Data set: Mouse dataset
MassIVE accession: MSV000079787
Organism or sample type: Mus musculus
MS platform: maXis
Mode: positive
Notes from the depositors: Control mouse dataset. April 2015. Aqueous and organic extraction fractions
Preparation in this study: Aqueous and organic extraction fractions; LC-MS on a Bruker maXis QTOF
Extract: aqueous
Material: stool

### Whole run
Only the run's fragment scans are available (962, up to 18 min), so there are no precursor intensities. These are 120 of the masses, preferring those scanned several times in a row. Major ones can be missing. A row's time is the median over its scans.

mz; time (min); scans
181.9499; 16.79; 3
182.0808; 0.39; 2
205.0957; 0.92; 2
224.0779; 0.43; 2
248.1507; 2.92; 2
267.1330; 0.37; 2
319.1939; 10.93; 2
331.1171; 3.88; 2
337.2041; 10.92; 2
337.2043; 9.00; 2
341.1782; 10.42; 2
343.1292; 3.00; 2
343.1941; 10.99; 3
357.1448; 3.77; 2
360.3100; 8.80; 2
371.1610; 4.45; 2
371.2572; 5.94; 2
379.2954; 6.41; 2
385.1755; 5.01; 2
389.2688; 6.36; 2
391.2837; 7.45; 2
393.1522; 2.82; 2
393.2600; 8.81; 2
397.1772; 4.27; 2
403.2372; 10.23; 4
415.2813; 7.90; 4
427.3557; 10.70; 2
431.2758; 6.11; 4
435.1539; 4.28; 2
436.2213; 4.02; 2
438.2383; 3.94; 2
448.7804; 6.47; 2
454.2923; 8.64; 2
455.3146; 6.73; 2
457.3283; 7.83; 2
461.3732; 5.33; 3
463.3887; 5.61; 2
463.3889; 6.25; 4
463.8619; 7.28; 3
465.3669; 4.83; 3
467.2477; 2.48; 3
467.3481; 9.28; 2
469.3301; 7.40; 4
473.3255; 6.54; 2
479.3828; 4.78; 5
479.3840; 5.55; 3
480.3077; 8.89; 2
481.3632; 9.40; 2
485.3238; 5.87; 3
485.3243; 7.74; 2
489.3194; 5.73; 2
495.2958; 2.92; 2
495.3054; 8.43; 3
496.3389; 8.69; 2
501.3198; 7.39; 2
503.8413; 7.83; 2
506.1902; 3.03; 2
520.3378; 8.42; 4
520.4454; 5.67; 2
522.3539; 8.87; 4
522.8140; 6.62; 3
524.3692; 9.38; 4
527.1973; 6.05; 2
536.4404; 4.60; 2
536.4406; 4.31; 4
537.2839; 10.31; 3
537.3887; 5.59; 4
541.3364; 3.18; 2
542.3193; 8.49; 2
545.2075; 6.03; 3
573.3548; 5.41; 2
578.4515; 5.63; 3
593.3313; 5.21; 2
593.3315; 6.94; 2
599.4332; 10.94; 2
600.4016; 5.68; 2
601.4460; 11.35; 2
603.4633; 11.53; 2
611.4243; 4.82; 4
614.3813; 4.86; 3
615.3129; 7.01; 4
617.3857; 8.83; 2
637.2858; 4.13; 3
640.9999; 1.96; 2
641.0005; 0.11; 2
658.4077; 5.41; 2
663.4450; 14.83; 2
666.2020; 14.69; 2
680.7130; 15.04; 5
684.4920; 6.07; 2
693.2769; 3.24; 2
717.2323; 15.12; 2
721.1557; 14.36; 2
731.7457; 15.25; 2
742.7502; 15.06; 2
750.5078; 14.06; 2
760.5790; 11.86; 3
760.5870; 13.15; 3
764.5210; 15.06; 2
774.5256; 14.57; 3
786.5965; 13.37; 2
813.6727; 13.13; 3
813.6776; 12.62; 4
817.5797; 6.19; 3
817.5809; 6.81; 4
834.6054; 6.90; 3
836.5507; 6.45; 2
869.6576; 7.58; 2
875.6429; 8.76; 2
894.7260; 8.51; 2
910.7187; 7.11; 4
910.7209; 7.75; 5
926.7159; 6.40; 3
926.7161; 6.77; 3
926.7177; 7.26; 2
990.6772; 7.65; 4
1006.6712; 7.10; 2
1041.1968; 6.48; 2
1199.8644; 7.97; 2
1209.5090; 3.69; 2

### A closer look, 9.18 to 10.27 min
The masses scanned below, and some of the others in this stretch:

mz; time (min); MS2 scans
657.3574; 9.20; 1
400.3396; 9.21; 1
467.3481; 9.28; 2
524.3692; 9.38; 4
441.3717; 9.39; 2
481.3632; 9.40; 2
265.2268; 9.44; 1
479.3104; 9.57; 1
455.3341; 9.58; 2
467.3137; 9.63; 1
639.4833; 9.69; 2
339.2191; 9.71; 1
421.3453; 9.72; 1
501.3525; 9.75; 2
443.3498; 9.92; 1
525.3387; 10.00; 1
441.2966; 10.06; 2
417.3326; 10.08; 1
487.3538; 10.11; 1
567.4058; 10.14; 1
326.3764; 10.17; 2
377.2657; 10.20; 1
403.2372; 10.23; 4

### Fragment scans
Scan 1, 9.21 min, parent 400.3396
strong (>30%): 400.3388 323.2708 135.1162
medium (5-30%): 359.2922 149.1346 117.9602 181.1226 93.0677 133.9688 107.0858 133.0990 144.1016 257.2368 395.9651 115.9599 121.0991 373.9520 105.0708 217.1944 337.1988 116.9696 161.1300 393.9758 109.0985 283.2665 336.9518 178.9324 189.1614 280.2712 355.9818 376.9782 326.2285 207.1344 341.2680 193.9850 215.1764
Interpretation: Ion formula probably C23H46NO4+. This scan alone may not settle the call. Some main peaks are unassigned, so the spectrum may be mixed.

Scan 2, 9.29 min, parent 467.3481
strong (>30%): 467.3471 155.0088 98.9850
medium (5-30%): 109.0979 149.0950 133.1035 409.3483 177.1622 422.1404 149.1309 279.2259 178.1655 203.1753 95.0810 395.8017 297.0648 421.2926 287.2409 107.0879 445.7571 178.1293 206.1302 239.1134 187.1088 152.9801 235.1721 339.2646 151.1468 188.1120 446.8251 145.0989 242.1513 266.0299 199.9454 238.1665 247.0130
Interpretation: Ion formula probably C24H52O6P+. May be an in-source fragment. Some main peaks are unassigned, so the spectrum may be mixed.

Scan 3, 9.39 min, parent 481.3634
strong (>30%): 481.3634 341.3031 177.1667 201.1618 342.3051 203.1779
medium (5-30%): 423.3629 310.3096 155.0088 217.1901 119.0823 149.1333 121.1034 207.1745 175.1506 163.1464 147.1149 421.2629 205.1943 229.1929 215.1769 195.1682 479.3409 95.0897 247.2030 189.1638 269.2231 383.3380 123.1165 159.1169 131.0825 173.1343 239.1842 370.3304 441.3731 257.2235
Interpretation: Ion C30H50NaO3+, likely [M+Na]+ of C30H50O3; structure open. This scan alone may not settle the call.
Peaks: 481.3634 = precursor; 441.3731 = C30H49O2+; 423.3629 = C30H47O+; 341.3031 = C21H41O3+; 207.1745 = C14H23O+; 205.1943 = C15H25+; 203.1779 = C15H23+; 189.1638 = C14H21+; 163.1464 = C12H19+; 159.1169 = C12H15+; 123.1165 = C9H15+

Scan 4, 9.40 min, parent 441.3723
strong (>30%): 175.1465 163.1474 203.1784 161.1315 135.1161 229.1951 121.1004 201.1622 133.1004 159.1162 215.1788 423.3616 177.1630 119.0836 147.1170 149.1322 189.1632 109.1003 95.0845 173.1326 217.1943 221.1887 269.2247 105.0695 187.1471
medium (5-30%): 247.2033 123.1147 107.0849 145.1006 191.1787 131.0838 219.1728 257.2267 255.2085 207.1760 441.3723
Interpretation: Comes out with scan 3, and together they fit one molecule, C30H50O3, as [M+Na]+ there and [M+H-H2O]+ here. From this scan alone: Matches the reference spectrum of Soyaspongenol C. Formula C30H48O2, ion [M+H]+, structure CC1(C)C=CC2(C)CCC3(C)C(=CCC4C5(C)CCC(O)C(C)(CO)C5CCC43C)C2C1. Compound class: Lipids and lipid-like molecules / Prenol lipids.
Peaks: 441.3723 = precursor; 423.3616 = C30H47O+; 269.2247 = C20H29+; 257.2267 = C19H29+; 255.2085 = C19H27+; 247.2033 = C17H27O+; 229.1951 = C17H25+; 221.1887 = C15H25O+; 219.1728 = C15H23O+; 217.1943 = C16H25+; 215.1788 = C16H23+; 203.1784 = C15H23+; 201.1622 = C15H21+; 191.1787 = C14H23+; 189.1632 = C14H21+; 187.1471 = C14H19+; 177.1630 = C13H21+; 175.1465 = C13H19+; 173.1326 = C13H17+; 163.1474 = C12H19+; 161.1315 = C12H17+; 159.1162 = C12H15+; 149.1322 = C11H17+; 147.1170 = C11H15+; 145.1006 = C11H13+; 135.1161 = C10H15+; 133.1004 = C10H13+; 131.0838 = C10H11+; 121.1004 = C9H13+; 109.1003 = C8H13+; 107.0849 = C8H11+; 105.0695 = C8H9+; 95.0845 = C7H11+

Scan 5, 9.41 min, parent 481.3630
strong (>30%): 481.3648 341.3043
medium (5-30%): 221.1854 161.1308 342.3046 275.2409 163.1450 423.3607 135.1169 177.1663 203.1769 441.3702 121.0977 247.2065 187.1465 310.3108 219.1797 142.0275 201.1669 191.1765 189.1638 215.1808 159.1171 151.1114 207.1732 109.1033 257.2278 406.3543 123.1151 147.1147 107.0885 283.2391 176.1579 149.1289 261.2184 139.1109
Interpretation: Ion C30H50NaO3+, likely [M+Na]+ of C30H50O3; structure open. This scan alone may not settle the call.
Peaks: 481.3648 = precursor; 341.3043 = C21H41O3+; 247.2065 = C17H27O+; 221.1854 = C13H26NaO+; 207.1732 = C14H23O+; 189.1638 = C14H21+; 187.1465 = C14H19+; 161.1308 = C12H17+; 159.1171 = C12H15+; 151.1114 = C10H15O+; 139.1109 = C9H15O+; 135.1169 = C10H15+

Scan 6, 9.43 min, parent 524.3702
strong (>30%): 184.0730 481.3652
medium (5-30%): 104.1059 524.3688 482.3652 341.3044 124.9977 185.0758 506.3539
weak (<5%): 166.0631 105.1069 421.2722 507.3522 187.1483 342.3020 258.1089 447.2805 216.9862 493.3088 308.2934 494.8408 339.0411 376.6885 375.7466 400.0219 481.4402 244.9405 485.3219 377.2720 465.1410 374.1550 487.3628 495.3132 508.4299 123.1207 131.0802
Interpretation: Level 3: LPC 18:0 | C26H54NO7P | [M+H]+.
Peaks: 524.3688 = precursor; 481.3652 = C25H54O6P+; 341.3044 = C21H41O3+; 184.0730 = C5H15NO4P+; 104.1059 = C5H14NO+

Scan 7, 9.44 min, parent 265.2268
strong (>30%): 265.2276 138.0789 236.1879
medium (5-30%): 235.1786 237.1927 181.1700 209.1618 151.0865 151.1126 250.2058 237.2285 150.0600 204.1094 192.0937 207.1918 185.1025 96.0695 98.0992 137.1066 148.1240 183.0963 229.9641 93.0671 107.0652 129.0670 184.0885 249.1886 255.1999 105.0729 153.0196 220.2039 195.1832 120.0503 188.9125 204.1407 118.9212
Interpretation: Losses from the precursor: CH3NO to 220.2039. Low-mass fragments fit 137.1066 C8H13N2+. Ranked ion formulas (unconfirmed): C16H29N2O+, score 0.43. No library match.

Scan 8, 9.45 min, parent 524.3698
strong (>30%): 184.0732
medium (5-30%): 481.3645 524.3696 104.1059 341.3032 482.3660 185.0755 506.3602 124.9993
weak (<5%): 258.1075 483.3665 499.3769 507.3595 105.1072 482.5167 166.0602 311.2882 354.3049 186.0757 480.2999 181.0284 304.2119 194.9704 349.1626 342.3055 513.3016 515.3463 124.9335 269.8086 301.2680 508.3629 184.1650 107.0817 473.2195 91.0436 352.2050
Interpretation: [M+H]+ of LPC 18:0, C26H54NO7P (rule-based lipid annotation).
Peaks: 524.3696 = precursor; 506.3602 = C26H53NO6P+; 481.3645 = C25H54O6P+; 341.3032 = C21H41O3+; 184.0732 = C5H15NO4P+; 124.9993 = C2H6O4P+; 104.1059 = C5H14NO+

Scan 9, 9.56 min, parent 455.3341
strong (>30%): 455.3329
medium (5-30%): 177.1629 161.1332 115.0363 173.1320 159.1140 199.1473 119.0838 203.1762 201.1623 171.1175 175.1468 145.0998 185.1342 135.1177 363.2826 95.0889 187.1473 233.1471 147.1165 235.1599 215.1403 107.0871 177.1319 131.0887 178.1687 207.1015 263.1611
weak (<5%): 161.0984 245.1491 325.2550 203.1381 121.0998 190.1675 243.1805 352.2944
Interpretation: Low-mass fragments fit 173.1320 C13H17+, 147.1165 C11H15+. No formula scored well. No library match.

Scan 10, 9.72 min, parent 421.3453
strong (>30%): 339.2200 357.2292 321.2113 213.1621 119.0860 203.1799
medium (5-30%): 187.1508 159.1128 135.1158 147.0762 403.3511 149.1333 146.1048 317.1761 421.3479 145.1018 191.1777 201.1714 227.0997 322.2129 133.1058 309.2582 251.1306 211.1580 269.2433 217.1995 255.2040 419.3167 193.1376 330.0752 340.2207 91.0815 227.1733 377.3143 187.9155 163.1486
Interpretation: Ion formula probably C30H45O+. Some main peaks are unassigned, so the spectrum may be mixed.

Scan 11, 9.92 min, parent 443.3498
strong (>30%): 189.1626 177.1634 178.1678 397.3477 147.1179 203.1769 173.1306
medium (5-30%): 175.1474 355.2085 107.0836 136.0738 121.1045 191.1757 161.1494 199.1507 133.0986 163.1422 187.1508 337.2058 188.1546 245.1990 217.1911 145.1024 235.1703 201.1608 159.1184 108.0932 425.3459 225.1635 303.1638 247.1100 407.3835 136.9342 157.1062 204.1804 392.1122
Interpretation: Ion formula C29H47O3+; adduct and structure open. Some main peaks are unassigned, so the spectrum may be mixed.

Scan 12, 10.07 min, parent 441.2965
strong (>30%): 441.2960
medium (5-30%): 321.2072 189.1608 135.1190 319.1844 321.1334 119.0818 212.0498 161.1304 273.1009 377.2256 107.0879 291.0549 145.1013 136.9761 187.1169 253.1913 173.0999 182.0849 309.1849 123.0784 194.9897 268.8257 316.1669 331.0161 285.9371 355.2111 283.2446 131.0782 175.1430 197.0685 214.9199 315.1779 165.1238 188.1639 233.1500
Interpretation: Ion formula probably C26H42NaO4+.

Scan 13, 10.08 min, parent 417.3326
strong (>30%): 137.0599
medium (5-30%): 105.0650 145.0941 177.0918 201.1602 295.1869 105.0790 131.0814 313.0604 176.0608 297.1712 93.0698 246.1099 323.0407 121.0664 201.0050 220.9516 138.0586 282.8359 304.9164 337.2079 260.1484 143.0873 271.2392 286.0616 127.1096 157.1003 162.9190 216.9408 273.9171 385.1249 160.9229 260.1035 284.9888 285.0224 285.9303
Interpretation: Ion formula probably C27H45O3+. This scan alone may not settle the call.

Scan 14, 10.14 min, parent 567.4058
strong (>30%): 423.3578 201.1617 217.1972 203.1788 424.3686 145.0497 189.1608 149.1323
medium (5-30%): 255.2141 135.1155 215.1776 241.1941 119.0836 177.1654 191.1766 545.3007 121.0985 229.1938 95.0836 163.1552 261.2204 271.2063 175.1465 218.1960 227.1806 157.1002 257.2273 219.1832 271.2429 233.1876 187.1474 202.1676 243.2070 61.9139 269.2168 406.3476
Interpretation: Ion formula C36H55O5+; adduct and structure open. This scan alone may not settle the call.
Peaks: 424.3686 = C30H48O+•; 423.3578 = C30H47O+; 271.2429 = C20H31+; 271.2063 = C19H27O+; 261.2204 = C18H29O+; 241.1941 = C18H25+; 233.1876 = C16H25O+; 229.1938 = C17H25+; 215.1776 = C16H23+; 203.1788 = C15H23+; 201.1617 = C15H21+; 187.1474 = C14H19+; 175.1465 = C13H19+; 157.1002 = C12H13+; 149.1323 = C11H17+; 145.0497 = C6H9O4+; 135.1155 = C10H15+

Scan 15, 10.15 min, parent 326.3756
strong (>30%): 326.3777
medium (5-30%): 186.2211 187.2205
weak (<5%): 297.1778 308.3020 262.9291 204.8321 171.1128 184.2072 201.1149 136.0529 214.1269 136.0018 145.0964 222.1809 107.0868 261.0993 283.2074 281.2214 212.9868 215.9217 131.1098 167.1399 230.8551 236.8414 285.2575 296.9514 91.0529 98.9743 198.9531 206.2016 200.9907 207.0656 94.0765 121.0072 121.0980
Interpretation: Ion formula C22H48N+; adduct and structure open. This scan alone may not settle the call.

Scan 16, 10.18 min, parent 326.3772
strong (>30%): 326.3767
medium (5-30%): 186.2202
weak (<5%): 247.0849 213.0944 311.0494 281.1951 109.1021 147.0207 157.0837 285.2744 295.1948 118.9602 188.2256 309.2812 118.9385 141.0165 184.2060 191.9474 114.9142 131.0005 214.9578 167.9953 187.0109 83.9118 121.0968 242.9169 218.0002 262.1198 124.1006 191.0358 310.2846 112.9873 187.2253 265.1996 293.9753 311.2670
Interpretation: Tentatively Didecyl-dimethylammonium, CCCCCCCCCC[N+](C)(C)CCCCCCCCCC or a related isomer (C22H48N, [M]+). Class: Organonitrogen compounds.
Peaks: 326.3767 = precursor; 186.2202 = C12H28N+; 184.2060 = C12H26N+

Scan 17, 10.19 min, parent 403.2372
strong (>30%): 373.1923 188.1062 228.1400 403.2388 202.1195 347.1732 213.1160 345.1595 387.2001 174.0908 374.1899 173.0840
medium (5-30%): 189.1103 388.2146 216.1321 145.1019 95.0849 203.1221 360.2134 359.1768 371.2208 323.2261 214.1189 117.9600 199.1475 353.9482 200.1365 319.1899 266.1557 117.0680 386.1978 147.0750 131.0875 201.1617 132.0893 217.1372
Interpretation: Possibly a dimer of the ion at 202.1195. Losses from the precursor: C4H8 to 347.1732. Low-mass fragments fit 147.0750 C5H11N2O3+, 95.0849 C7H11+. No formula scored well. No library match.

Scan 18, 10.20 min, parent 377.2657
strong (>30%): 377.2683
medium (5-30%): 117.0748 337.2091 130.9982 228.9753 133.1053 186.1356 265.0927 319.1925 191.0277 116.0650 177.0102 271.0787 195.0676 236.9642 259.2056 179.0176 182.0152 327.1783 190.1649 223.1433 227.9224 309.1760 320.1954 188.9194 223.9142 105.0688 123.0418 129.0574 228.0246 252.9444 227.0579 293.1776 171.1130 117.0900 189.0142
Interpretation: Ion formula probably C23H37O4+. This scan alone may not settle the call. Some main peaks are unassigned, so the spectrum may be mixed.

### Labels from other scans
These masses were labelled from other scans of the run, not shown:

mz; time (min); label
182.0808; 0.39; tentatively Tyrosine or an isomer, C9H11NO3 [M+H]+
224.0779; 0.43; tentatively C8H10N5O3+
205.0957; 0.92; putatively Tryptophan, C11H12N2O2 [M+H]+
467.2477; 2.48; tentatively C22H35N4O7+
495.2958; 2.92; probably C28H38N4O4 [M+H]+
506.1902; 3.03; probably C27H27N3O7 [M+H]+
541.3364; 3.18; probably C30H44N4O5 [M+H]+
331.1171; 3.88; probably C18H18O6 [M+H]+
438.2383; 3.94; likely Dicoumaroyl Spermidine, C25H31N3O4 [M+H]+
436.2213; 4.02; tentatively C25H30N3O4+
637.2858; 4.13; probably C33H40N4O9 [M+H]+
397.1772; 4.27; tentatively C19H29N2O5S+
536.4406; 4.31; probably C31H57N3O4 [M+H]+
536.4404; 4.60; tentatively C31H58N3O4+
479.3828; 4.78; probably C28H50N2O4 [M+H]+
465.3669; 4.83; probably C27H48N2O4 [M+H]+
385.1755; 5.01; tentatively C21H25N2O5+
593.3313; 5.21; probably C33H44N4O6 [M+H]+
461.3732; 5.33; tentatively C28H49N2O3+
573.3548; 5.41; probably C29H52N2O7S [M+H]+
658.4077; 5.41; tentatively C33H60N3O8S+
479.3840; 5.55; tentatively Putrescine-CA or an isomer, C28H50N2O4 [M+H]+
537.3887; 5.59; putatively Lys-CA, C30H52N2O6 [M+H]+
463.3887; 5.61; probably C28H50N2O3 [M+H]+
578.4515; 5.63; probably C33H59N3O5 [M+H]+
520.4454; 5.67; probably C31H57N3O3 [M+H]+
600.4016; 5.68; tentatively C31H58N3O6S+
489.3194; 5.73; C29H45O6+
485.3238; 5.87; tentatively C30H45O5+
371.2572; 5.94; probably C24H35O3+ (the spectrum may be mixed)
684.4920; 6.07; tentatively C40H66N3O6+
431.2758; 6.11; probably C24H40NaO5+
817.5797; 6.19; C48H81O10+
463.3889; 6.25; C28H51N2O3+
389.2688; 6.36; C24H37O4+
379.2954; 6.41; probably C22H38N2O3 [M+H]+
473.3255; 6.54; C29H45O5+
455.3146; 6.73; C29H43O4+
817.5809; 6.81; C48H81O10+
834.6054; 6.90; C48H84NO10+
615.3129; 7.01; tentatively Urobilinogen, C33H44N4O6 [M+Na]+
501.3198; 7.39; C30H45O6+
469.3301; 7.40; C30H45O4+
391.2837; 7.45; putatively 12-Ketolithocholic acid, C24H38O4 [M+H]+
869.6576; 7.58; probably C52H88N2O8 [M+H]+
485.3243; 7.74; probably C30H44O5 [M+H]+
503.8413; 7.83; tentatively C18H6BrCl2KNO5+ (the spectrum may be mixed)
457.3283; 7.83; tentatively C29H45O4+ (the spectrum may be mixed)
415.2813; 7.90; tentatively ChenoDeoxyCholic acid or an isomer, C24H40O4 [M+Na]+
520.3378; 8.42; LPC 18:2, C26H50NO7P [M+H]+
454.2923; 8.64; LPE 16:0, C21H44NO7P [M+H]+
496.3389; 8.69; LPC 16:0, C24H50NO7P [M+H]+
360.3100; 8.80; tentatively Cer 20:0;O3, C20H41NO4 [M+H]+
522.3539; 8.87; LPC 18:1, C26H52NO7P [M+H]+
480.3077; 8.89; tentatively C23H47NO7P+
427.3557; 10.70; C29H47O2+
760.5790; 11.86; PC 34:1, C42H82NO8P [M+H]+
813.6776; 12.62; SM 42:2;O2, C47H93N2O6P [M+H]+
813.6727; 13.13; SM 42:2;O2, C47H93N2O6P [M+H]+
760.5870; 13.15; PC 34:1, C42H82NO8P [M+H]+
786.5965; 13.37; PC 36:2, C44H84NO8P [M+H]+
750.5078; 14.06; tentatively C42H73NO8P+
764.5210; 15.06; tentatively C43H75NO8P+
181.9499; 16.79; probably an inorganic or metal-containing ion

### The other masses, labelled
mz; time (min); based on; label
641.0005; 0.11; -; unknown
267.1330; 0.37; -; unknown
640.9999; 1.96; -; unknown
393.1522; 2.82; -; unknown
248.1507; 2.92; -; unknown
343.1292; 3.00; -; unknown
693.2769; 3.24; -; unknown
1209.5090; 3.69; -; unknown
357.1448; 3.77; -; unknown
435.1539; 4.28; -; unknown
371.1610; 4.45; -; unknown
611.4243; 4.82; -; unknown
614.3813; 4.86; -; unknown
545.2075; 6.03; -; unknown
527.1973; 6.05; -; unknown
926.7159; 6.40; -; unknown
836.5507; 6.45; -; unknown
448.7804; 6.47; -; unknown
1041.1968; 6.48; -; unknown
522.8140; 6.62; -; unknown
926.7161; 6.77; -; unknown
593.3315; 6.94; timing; probably [M+H]+ of the molecule that gives 615.3129 (tentatively Urobilinogen)
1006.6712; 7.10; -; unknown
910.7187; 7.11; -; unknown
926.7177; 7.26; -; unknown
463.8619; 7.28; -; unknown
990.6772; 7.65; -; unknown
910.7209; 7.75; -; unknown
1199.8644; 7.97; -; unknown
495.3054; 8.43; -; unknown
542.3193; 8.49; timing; probably [M+Na]+ of the molecule that gives 520.3378 (LPC 18:2)
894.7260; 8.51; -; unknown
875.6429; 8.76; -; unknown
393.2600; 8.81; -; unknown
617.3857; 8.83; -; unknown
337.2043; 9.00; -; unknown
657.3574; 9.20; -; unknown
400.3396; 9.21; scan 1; tentatively C23H46NO4+ (the spectrum may be mixed)
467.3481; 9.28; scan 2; tentatively C24H52O6P+ (the spectrum may be mixed)
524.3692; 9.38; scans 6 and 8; LPC 18:0, C26H54NO7P [M+H]+
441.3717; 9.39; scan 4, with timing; putatively Soyaspongenol C, C30H48O2 [M+H]+, though it may just be [M+H-H2O]+ of the molecule that gives 481.3632 (C30H50O3)
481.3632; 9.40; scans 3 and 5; probably C30H50O3 [M+Na]+
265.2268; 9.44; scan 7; unknown
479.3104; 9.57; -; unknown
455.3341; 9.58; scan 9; unknown
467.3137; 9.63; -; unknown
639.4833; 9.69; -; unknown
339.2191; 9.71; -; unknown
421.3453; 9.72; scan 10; tentatively C30H45O+ (the spectrum may be mixed)
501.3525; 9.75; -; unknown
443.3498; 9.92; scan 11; probably C29H47O3+ (the spectrum may be mixed)
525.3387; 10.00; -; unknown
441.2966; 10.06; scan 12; tentatively C26H42NaO4+
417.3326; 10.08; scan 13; tentatively C27H45O3+
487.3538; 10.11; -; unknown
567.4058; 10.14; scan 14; probably C36H55O5+
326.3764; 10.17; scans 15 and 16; tentatively Didecyl-dimethylammonium or an isomer, C22H48N [M]+, usually a lab contaminant
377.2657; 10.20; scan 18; tentatively C23H37O4+ (the spectrum may be mixed)
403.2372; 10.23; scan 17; unknown
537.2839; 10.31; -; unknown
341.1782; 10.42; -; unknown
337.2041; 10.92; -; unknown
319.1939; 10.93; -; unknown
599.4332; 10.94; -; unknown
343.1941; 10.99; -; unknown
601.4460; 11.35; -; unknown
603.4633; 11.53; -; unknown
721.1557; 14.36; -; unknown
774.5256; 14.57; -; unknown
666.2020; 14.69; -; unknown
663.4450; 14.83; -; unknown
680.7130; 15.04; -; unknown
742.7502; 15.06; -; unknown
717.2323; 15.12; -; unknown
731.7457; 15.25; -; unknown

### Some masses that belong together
- At 7.01 min, 2 masses probably come from one molecule, tentatively Urobilinogen (C33H44N4O6): 615.3129 [M+Na]+ and 593.3315 [M+H]+.
- At 8.42 min, 2 masses probably come from one molecule, LPC 18:2 (C26H50NO7P): 520.3378 [M+H]+ and 542.3193 [M+Na]+.